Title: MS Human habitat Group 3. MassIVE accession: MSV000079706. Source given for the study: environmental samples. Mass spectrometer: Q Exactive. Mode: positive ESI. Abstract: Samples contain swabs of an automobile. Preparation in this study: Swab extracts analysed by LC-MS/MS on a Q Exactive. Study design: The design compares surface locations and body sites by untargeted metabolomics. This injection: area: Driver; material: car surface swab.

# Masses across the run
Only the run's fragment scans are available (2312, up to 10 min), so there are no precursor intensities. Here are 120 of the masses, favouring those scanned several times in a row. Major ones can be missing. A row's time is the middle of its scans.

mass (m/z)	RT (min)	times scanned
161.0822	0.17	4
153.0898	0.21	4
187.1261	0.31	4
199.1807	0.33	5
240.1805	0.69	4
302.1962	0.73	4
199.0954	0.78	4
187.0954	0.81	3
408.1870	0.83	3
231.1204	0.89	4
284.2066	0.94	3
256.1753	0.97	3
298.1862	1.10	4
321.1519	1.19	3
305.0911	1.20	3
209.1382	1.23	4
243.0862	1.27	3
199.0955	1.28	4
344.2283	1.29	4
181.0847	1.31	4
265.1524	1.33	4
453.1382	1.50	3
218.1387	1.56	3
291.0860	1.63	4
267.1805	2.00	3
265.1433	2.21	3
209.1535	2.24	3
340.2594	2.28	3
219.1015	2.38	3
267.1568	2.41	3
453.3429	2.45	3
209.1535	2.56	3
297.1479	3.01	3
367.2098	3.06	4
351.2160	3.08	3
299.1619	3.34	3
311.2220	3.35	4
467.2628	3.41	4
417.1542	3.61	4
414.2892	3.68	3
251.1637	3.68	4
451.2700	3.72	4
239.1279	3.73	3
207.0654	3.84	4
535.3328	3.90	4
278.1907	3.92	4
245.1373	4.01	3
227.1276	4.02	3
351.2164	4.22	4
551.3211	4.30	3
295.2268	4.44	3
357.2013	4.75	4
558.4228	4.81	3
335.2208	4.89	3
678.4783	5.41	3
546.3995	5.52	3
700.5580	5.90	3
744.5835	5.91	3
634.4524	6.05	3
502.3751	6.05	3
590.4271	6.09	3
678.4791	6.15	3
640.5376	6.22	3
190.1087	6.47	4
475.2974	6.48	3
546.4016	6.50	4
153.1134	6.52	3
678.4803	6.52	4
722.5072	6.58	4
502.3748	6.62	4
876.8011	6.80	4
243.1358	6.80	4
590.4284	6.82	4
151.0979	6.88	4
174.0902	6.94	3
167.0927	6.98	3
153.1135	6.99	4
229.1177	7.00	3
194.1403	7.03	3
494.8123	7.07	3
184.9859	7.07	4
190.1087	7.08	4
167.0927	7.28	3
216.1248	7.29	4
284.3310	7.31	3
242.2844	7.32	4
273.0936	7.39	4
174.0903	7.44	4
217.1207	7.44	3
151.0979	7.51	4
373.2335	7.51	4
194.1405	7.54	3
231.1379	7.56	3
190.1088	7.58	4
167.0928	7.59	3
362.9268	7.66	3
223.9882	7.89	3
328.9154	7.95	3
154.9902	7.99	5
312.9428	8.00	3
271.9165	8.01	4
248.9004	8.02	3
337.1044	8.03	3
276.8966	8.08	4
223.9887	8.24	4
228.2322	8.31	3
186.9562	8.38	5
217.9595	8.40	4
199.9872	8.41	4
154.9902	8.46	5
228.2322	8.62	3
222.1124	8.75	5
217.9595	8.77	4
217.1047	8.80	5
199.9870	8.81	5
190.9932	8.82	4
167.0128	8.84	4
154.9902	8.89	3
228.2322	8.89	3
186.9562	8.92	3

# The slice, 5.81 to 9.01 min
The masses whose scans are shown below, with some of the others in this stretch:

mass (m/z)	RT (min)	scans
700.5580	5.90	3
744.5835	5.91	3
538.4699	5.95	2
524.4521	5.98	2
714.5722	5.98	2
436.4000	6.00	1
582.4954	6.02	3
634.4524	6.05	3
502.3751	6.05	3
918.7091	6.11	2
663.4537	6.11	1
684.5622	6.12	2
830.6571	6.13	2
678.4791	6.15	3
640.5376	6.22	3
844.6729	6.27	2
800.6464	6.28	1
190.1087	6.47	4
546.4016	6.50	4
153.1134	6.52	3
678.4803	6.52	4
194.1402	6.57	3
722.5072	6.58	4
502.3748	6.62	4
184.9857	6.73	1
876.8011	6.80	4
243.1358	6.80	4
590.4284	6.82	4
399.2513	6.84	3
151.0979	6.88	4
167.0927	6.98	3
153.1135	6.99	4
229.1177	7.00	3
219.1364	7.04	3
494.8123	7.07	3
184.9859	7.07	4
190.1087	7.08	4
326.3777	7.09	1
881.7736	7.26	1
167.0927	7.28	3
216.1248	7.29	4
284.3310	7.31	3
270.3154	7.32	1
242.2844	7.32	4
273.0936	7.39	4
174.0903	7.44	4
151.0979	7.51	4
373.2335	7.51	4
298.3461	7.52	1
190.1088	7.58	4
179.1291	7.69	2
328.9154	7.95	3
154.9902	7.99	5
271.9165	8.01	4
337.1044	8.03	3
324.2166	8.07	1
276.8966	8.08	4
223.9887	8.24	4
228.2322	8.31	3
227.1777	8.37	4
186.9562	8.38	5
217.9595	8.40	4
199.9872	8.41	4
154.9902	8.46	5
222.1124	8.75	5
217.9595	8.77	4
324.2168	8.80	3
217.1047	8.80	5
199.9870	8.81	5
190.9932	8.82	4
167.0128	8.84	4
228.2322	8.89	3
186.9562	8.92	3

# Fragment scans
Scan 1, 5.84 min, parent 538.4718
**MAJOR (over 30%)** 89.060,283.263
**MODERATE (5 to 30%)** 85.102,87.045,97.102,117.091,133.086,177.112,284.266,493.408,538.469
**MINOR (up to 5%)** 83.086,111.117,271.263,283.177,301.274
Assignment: By mass alone: 117.091 C6H13O2+, 97.102 C7H13+, 89.060 C4H9O2+, 87.045 C4H7O2+, 85.102 C6H13+. No confident formula. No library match.

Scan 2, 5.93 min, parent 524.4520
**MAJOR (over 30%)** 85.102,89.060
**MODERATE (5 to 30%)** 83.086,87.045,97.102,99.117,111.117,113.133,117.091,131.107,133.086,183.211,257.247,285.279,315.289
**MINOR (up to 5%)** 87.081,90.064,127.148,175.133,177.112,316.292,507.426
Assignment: C28H62NO7+; most likely C28H58O7 as [M+NH4]+. No structure assigned. Estimated probability 0.97.
Annotated peaks: 507.426 C28H59O7+ loss of NH3; 285.279 C18H37O2+; 257.247 C16H33O2+; 183.211 C13H27+; 175.133 C9H19O3+; 131.107 C7H15O2+; 127.148 C9H19+; 117.091 C6H13O2+; 113.133 C8H17+; 111.117 C8H15+; 99.117 C7H15+; 97.102 C7H13+; 87.081 C5H11O+; 87.045 C4H7O2+; 85.102 C6H13+; 83.086 C6H11+

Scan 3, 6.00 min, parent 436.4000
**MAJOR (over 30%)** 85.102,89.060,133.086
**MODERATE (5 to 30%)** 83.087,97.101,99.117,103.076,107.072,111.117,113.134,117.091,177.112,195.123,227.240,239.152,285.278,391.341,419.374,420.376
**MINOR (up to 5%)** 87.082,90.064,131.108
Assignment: C24H54NO5+; most likely C24H50O5 as [M+NH4]+. No structure assigned. Estimated probability 0.95.
Annotated peaks: 419.374 C24H51O5+ loss of NH3; 391.341 C22H47O5+ loss of C2H7N; 195.123 C8H19O5+; 117.091 C6H13O2+; 111.117 C8H15+; 103.076 C5H11O2+; 99.117 C7H15+; 97.101 C7H13+; 85.102 C6H13+
Possible structures for C24H50O5 [M+NH4]+ (probability): 0.43 2-[2-[2-(2-hexadecoxyethoxy)ethoxy]ethoxy]ethanol, CCCCCCCCCCCCCCCCOCCOCCOCCOCCO; 0.08 CCCCCCCCCCCCOCC(C)OCC(C)OCC(C)OCC(C)O; 0.03 CCCCCCCCCCCCCCCOCC(C)OCCOCCOCCO (in silico); 0.46 other

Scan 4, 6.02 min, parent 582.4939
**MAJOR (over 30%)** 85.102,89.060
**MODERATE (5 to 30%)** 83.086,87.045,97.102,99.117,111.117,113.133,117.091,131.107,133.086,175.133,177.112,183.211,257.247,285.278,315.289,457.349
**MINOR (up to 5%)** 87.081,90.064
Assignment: C31H68NO8+; most likely C31H64O8 as [M+NH4]+. No structure assigned. Estimated probability 0.92.
Annotated peaks: 315.289 C19H39O3+; 285.278 C18H37O2+; 257.247 C16H33O2+; 183.211 C13H27+; 175.133 C9H19O3+; 131.107 C7H15O2+; 117.091 C6H13O2+; 113.133 C8H17+; 111.117 C8H15+; 99.117 C7H15+; 97.102 C7H13+; 87.081 C5H11O+; 87.045 C4H7O2+; 85.102 C6H13+; 83.086 C6H11+

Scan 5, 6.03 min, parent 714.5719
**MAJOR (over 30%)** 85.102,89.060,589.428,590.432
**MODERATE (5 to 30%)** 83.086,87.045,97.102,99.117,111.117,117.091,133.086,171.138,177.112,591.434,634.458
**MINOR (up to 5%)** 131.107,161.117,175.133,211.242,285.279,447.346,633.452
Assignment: C37H80NO11+; most likely C37H76O11 as [M+NH4]+. No structure assigned. Estimated probability 0.95.
Annotated peaks: 285.279 C18H37O2+; 211.242 C15H31+; 175.133 C9H19O3+; 171.138 C10H19O2+; 161.117 C8H17O3+; 131.107 C7H15O2+; 117.091 C6H13O2+; 111.117 C8H15+; 99.117 C7H15+; 97.102 C7H13+; 87.045 C4H7O2+; 85.102 C6H13+; 83.086 C6H11+
Possible structures for C37H76O11 [M+NH4]+ (probability): 0.18 CCCCCCCCCCCCCCOCC(C)OCC(C)OCC(C)OCCOCCOCCOCCOCCOCCOCCO; 0.08 CCCCCCCCCCCCCOCC(C)OCC(C)OCC(C)OCC(C)OCCOCCOCCOCCOCCOCCO; 0.74 other

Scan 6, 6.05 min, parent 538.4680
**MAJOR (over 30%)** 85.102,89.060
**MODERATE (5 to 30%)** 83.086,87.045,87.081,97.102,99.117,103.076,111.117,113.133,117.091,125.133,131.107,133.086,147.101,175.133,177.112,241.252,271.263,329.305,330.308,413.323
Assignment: C29H64NO7+; most likely C29H60O7 as [M+NH4]+. No structure assigned. Estimated probability 0.96. Class: Organooxygen compounds.
Annotated peaks: 271.263 C17H35O2+; 241.252 C16H33O+; 175.133 C9H19O3+; 147.101 C7H15O3+; 131.107 C7H15O2+; 125.133 C9H17+; 117.091 C6H13O2+; 113.133 C8H17+; 111.117 C8H15+; 103.076 C5H11O2+; 99.117 C7H15+; 97.102 C7H13+; 87.081 C5H11O+; 87.045 C4H7O2+; 85.102 C6H13+; 83.086 C6H11+

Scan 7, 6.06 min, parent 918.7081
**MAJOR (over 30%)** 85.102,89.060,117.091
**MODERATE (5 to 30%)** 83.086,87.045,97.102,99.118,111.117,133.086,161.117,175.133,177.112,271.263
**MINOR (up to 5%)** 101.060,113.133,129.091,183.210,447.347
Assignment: By mass alone: 117.091 C6H13O2+, 111.117 C8H15+, 97.102 C7H13+, 89.060 C4H9O2+, 87.045 C4H7O2+, 85.102 C6H13+, 83.086 C6H11+. No confident formula. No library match.

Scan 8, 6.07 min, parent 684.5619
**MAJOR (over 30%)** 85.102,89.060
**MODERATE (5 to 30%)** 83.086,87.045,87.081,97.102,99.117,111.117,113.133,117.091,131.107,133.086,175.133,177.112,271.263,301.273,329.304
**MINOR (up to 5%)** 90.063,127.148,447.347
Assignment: C36H78NO10+; most likely C36H74O10 as [M+NH4]+. No structure assigned. Estimated probability 0.97. Class: Organooxygen compounds.
Annotated peaks: 329.304 C20H41O3+; 301.273 C18H37O3+; 271.263 C17H35O2+; 175.133 C9H19O3+; 131.107 C7H15O2+; 127.148 C9H19+; 117.091 C6H13O2+; 113.133 C8H17+; 111.117 C8H15+; 99.117 C7H15+; 97.102 C7H13+; 87.081 C5H11O+; 87.045 C4H7O2+; 85.102 C6H13+; 83.086 C6H11+

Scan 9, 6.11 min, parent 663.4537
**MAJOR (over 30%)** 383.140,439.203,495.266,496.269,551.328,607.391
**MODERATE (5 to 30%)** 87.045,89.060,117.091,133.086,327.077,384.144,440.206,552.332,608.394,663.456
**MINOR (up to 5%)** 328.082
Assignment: Tris(2,4-di-tert-butylphenyl)phosphate, C42H63O4P, [M+H]+, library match (level 2). SMILES c1(C(C)(C)C)ccc(OP(=O)(Oc2ccc(C(C)(C)C)cc2C(C)(C)C)Oc2ccc(C(C)(C)C)cc2C(C)(C)C)c(C(C)(C)C)c1.
Annotated peaks: 663.456 precursor; 607.391 C38H56O4P+ loss of C4H8; 551.328 C34H48O4P+; 495.266 C30H40O4P+; 439.203 C26H32O4P+; 383.140 C22H24O4P+; 327.077 C18H16O4P+

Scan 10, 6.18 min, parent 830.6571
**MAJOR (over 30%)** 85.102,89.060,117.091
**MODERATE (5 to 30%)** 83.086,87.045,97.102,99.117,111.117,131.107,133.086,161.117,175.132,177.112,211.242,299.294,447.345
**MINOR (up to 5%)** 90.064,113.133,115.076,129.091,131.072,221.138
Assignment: C43H92NO13+; most likely C43H88O13 as [M+NH4]+. No structure assigned. Estimated probability 0.94. Class: Organooxygen compounds.
Annotated peaks: 299.294 C19H39O2+; 221.138 C10H21O5+; 211.242 C15H31+; 177.112 C8H17O4+; 175.132 C9H19O3+; 161.117 C8H17O3+; 131.107 C7H15O2+; 129.091 C7H13O2+; 117.091 C6H13O2+; 115.076 C6H11O2+; 113.133 C8H17+; 111.117 C8H15+; 99.117 C7H15+; 97.102 C7H13+; 89.060 C4H9O2+; 87.045 C4H7O2+; 85.102 C6H13+; 83.086 C6H11+

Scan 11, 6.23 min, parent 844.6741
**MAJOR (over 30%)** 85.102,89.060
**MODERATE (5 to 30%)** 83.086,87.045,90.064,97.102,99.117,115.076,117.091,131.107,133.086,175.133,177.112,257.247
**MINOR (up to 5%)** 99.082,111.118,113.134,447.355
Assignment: C44H94NO13+; most likely C44H90O13 as [M+NH4]+. No structure assigned. Estimated probability 0.94.
Annotated peaks: 257.247 C16H33O2+; 175.133 C9H19O3+; 131.107 C7H15O2+; 117.091 C6H13O2+; 115.076 C6H11O2+; 99.117 C7H15+; 97.102 C7H13+; 87.045 C4H7O2+; 85.102 C6H13+; 83.086 C6H11+
Possible structures for C44H90O13 [M+NH4]+ (probability): 0.11 CCCCCCCCCCCCCCOCC(C)OCC(C)OCC(C)OCC(C)OCC(C)OCC(C)OCCOCCOCCOCCOCCOCCO; 0.89 other

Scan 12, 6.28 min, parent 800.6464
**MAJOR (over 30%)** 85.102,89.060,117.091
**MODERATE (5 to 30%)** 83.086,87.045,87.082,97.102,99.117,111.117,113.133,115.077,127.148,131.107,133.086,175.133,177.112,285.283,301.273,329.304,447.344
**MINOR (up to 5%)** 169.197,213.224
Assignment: C42H90NO12+; most likely C42H86O12 as [M+NH4]+. No structure assigned. Estimated probability 0.93.
Annotated peaks: 329.304 C20H41O3+; 301.273 C18H37O3+; 175.133 C9H19O3+; 131.107 C7H15O2+; 127.148 C9H19+; 117.091 C6H13O2+; 113.133 C8H17+; 111.117 C8H15+; 99.117 C7H15+; 97.102 C7H13+; 87.045 C4H7O2+; 85.102 C6H13+; 83.086 C6H11+
Possible structures for C42H86O12 [M+NH4]+ (probability): 0.25 CCCCCCCCCCCCCCOCC(C)OCC(C)OCC(C)OCC(C)OCC(C)OCC(C)OCCOCCOCCOCCOCCO; 0.75 other

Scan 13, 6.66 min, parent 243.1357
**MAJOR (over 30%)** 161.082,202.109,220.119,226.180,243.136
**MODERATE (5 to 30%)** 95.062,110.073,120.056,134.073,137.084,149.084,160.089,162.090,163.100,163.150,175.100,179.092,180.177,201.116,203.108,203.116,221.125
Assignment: The ion is C12H15N6+. This ion alone may not settle the call. Estimated probability 0.97.
Annotated peaks: 243.136 precursor; 202.109 C10H12N5+ loss of C2H3N; 161.082 C8H9N4+ loss of C4H6N2; 120.056 C6H6N3+

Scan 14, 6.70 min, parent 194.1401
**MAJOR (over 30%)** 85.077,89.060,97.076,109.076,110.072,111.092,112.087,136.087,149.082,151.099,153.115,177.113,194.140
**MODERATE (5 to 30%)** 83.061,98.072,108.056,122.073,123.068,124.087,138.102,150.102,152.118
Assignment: The ion is C9H16N5+. Estimated probability 0.99.
Annotated peaks: 194.140 precursor; 152.118 C8H14N3+ loss of CH2N2; 150.102 C8H12N3+ loss of CH4N2; 149.082 C7H9N4+ loss of C2H7N; 138.102 C7H12N3+ loss of C2H4N2; 136.087 C7H10N3+ loss of C2H6N2; 124.087 C6H10N3+ loss of C3H6N2; 112.087 C5H10N3+ loss of C4H6N2; 111.092 C6H11N2+ loss of C3H5N3; 110.072 C5H8N3+ loss of C4H8N2; 109.076 C6H9N2+ loss of C3H7N3; 108.056 C5H6N3+ loss of C4H10N2; 98.072 C4H8N3+ loss of C5H8N2; 97.076 C5H9N2+ loss of C4H7N3; 85.077 C4H9N2+; 83.061 C4H7N2+

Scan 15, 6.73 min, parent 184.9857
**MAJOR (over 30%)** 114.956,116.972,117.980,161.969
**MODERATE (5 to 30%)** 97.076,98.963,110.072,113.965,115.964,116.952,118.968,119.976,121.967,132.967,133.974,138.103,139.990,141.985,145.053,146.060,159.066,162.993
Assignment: Likely inorganic or metal-containing ion. Estimated probability 0.80.

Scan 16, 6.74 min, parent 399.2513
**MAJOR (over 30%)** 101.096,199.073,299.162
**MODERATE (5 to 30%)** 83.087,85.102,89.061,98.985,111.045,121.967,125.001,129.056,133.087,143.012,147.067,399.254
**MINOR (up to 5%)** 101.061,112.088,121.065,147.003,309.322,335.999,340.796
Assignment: By mass alone: 147.067 C7H7N4+, 101.096 C6H13O+. Ranked ion formulas (unconfirmed): C18H40O7P+, score 0.19. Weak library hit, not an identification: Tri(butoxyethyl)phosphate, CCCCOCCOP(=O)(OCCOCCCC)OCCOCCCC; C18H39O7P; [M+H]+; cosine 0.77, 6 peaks.

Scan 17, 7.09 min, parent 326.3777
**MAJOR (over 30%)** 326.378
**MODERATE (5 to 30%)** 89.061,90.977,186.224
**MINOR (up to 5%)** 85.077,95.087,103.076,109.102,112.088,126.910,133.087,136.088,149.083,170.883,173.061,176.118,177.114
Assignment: Ion formula probably C22H48N+.

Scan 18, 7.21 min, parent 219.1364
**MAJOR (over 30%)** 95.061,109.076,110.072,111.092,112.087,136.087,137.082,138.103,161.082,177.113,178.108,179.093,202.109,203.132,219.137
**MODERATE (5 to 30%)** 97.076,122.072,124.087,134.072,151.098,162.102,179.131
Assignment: The ion is C10H15N6+. Estimated probability 0.97.
Annotated peaks: 219.137 precursor; 202.109 C10H12N5+ loss of NH3; 178.108 C8H12N5+ loss of C2H3N; 162.102 C9H12N3+ loss of CH3N3; 161.082 C8H9N4+ loss of C2H6N2; 151.098 C7H11N4+ loss of C3H4N2; 138.103 C7H12N3+ loss of C3H3N3; 137.082 C6H9N4+ loss of C4H6N2; 136.087 C7H10N3+ loss of C3H5N3; 134.072 C7H8N3+ loss of C3H7N3; 124.087 C6H10N3+ loss of C4H5N3; 122.072 C6H8N3+ loss of C4H7N3; 112.087 C5H10N3+; 111.092 C6H11N2+; 110.072 C5H8N3+; 109.076 C6H9N2+; 97.076 C5H9N2+; 95.061 C5H7N2+

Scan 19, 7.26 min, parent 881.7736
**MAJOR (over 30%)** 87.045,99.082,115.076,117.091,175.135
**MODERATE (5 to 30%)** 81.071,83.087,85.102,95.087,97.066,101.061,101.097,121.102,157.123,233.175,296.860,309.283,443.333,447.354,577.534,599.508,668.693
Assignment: By mass alone: 157.123 C9H17O2+, 117.091 C6H13O2+, 115.076 C6H11O2+, 87.045 C4H7O2+, 81.071 C6H9+. No confident formula. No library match.

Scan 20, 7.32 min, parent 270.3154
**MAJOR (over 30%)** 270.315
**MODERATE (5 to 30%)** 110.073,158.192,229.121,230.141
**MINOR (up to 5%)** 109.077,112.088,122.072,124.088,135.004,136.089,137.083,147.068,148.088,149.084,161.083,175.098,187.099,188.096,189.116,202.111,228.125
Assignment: Ion formula probably C18H40N+.

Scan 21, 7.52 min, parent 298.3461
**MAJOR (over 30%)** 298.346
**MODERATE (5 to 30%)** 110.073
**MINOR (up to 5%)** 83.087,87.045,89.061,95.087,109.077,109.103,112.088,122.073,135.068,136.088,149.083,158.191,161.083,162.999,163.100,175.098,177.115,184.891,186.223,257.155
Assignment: Ion formula probably C20H44N+. This scan alone may not settle the call.

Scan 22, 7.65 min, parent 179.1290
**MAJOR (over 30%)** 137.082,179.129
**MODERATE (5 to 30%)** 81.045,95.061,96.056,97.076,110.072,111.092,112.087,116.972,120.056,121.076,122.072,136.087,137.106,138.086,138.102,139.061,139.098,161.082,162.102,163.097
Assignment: The ion is C9H15N4+. Estimated probability 0.99.
Annotated peaks: 179.129 precursor; 162.102 C9H12N3+ loss of NH3; 139.098 C6H11N4+ loss of C3H4; 138.102 C7H12N3+ loss of C2H3N; 137.082 C6H9N4+ loss of C3H6; 136.087 C7H10N3+ loss of C2H5N; 122.072 C6H8N3+ loss of C3H7N; 121.076 C7H9N2+ loss of C2H6N2; 120.056 C6H6N3+ loss of C3H9N; 112.087 C5H10N3+ loss of C4H5N; 111.092 C6H11N2+ loss of C3H4N2; 110.072 C5H8N3+ loss of C4H7N; 97.076 C5H9N2+ loss of C4H6N2; 96.056 C4H6N3+ loss of C5H9N; 95.061 C5H7N2+ loss of C4H8N2; 81.045 C4H5N2+ loss of C5H10N2

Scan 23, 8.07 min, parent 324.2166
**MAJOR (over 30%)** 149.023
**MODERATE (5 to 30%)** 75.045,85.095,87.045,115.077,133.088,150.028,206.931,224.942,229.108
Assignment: The ion is C18H30NO4+. Estimated probability 0.98. Class: Benzene and substituted derivatives.
Annotated peaks: 149.023 C8H5O3+

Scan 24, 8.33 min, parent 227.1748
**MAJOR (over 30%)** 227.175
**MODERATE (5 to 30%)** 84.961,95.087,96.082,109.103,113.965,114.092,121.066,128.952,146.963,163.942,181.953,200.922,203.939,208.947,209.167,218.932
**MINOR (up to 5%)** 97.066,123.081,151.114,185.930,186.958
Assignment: Ion formula probably C12H23N2O2+. The call may need more than this one scan.

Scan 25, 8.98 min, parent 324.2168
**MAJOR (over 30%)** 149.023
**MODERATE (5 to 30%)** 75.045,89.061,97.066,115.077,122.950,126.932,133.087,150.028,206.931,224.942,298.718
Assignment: The ion is C18H30NO4+. Estimated probability 0.95. Class: Benzene and substituted derivatives.
Annotated peaks: 149.023 C8H5O3+; 97.066 C6H9O+

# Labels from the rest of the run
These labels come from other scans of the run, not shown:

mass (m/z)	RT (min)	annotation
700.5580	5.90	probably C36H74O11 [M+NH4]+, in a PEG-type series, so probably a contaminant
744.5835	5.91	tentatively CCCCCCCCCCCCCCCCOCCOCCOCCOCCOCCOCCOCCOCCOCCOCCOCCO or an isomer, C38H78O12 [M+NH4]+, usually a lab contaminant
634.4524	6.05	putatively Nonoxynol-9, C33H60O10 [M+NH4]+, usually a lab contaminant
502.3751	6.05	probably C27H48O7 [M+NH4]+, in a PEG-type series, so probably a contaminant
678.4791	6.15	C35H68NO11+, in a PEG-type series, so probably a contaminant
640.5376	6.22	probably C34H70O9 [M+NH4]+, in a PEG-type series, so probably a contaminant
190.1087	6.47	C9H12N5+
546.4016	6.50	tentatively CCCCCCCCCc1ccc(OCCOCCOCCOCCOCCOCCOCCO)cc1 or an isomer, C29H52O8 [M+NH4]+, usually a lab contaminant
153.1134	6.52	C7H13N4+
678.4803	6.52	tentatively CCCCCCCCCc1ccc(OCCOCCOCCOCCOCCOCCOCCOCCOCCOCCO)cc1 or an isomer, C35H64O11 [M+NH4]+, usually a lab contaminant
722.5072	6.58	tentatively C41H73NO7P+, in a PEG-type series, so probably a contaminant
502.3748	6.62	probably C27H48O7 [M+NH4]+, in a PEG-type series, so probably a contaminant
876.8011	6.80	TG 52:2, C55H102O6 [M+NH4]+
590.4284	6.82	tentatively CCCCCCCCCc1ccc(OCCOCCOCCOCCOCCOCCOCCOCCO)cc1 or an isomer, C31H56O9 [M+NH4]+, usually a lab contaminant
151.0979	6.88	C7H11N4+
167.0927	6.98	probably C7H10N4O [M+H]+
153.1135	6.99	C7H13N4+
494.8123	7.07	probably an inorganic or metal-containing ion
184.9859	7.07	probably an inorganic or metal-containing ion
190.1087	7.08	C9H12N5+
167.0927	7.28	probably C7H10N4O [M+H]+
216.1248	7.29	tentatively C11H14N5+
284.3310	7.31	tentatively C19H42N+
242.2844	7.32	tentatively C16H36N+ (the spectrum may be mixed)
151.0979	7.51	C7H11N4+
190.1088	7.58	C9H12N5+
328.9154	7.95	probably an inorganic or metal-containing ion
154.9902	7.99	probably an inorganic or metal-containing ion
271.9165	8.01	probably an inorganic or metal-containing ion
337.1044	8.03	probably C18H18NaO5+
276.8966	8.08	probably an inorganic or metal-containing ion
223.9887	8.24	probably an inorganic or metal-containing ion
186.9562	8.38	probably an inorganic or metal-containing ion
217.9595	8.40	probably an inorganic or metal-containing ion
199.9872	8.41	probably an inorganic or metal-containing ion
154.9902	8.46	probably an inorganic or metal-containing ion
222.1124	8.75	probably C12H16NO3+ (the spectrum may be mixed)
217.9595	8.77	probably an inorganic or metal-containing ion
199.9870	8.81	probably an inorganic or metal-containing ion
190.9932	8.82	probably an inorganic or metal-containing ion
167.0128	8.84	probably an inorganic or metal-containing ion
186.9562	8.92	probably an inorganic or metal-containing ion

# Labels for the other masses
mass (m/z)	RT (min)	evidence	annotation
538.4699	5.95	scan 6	probably C29H60O7 [M+NH4]+, in a PEG-type series, so probably a contaminant
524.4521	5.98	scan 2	probably C28H58O7 [M+NH4]+, in a PEG-type series, so probably a contaminant
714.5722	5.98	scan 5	probably C37H76O11 [M+NH4]+, in a PEG-type series, so probably a contaminant
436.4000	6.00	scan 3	probably C24H50O5 [M+NH4]+, in a PEG-type series, so probably a contaminant
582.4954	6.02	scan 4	probably C31H64O8 [M+NH4]+, in a PEG-type series, so probably a contaminant
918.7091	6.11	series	likely an ethoxylated polymer, one of a series 44.026 Da apart in neutral mass
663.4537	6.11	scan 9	putatively Tris(2,4-di-tert-butylphenyl)phosphate, C42H63O4P [M+H]+, usually a lab contaminant
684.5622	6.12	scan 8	probably C36H74O10 [M+NH4]+, in a PEG-type series, so probably a contaminant
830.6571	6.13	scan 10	probably C43H88O13 [M+NH4]+, in a PEG-type series, so probably a contaminant
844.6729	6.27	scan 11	probably C44H90O13 [M+NH4]+
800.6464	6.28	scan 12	probably C42H86O12 [M+NH4]+
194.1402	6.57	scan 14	C9H16N5+
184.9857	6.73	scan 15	probably an inorganic or metal-containing ion
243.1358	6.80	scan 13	probably C12H15N6+
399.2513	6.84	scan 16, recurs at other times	unassigned (perhaps background, or a peak's tail)
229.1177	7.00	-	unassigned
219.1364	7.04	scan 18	C10H15N6+
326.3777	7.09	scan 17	tentatively C22H48N+
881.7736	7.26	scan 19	unassigned
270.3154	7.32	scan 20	tentatively C18H40N+
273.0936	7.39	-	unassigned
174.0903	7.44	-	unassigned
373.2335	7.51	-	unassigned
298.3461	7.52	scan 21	tentatively C20H44N+
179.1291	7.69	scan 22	C9H15N4+
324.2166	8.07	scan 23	C18H30NO4+
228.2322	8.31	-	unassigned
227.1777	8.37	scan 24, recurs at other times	tentatively C12H23N2O2+ (perhaps background, or a peak's tail)
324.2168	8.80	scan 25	C18H30NO4+
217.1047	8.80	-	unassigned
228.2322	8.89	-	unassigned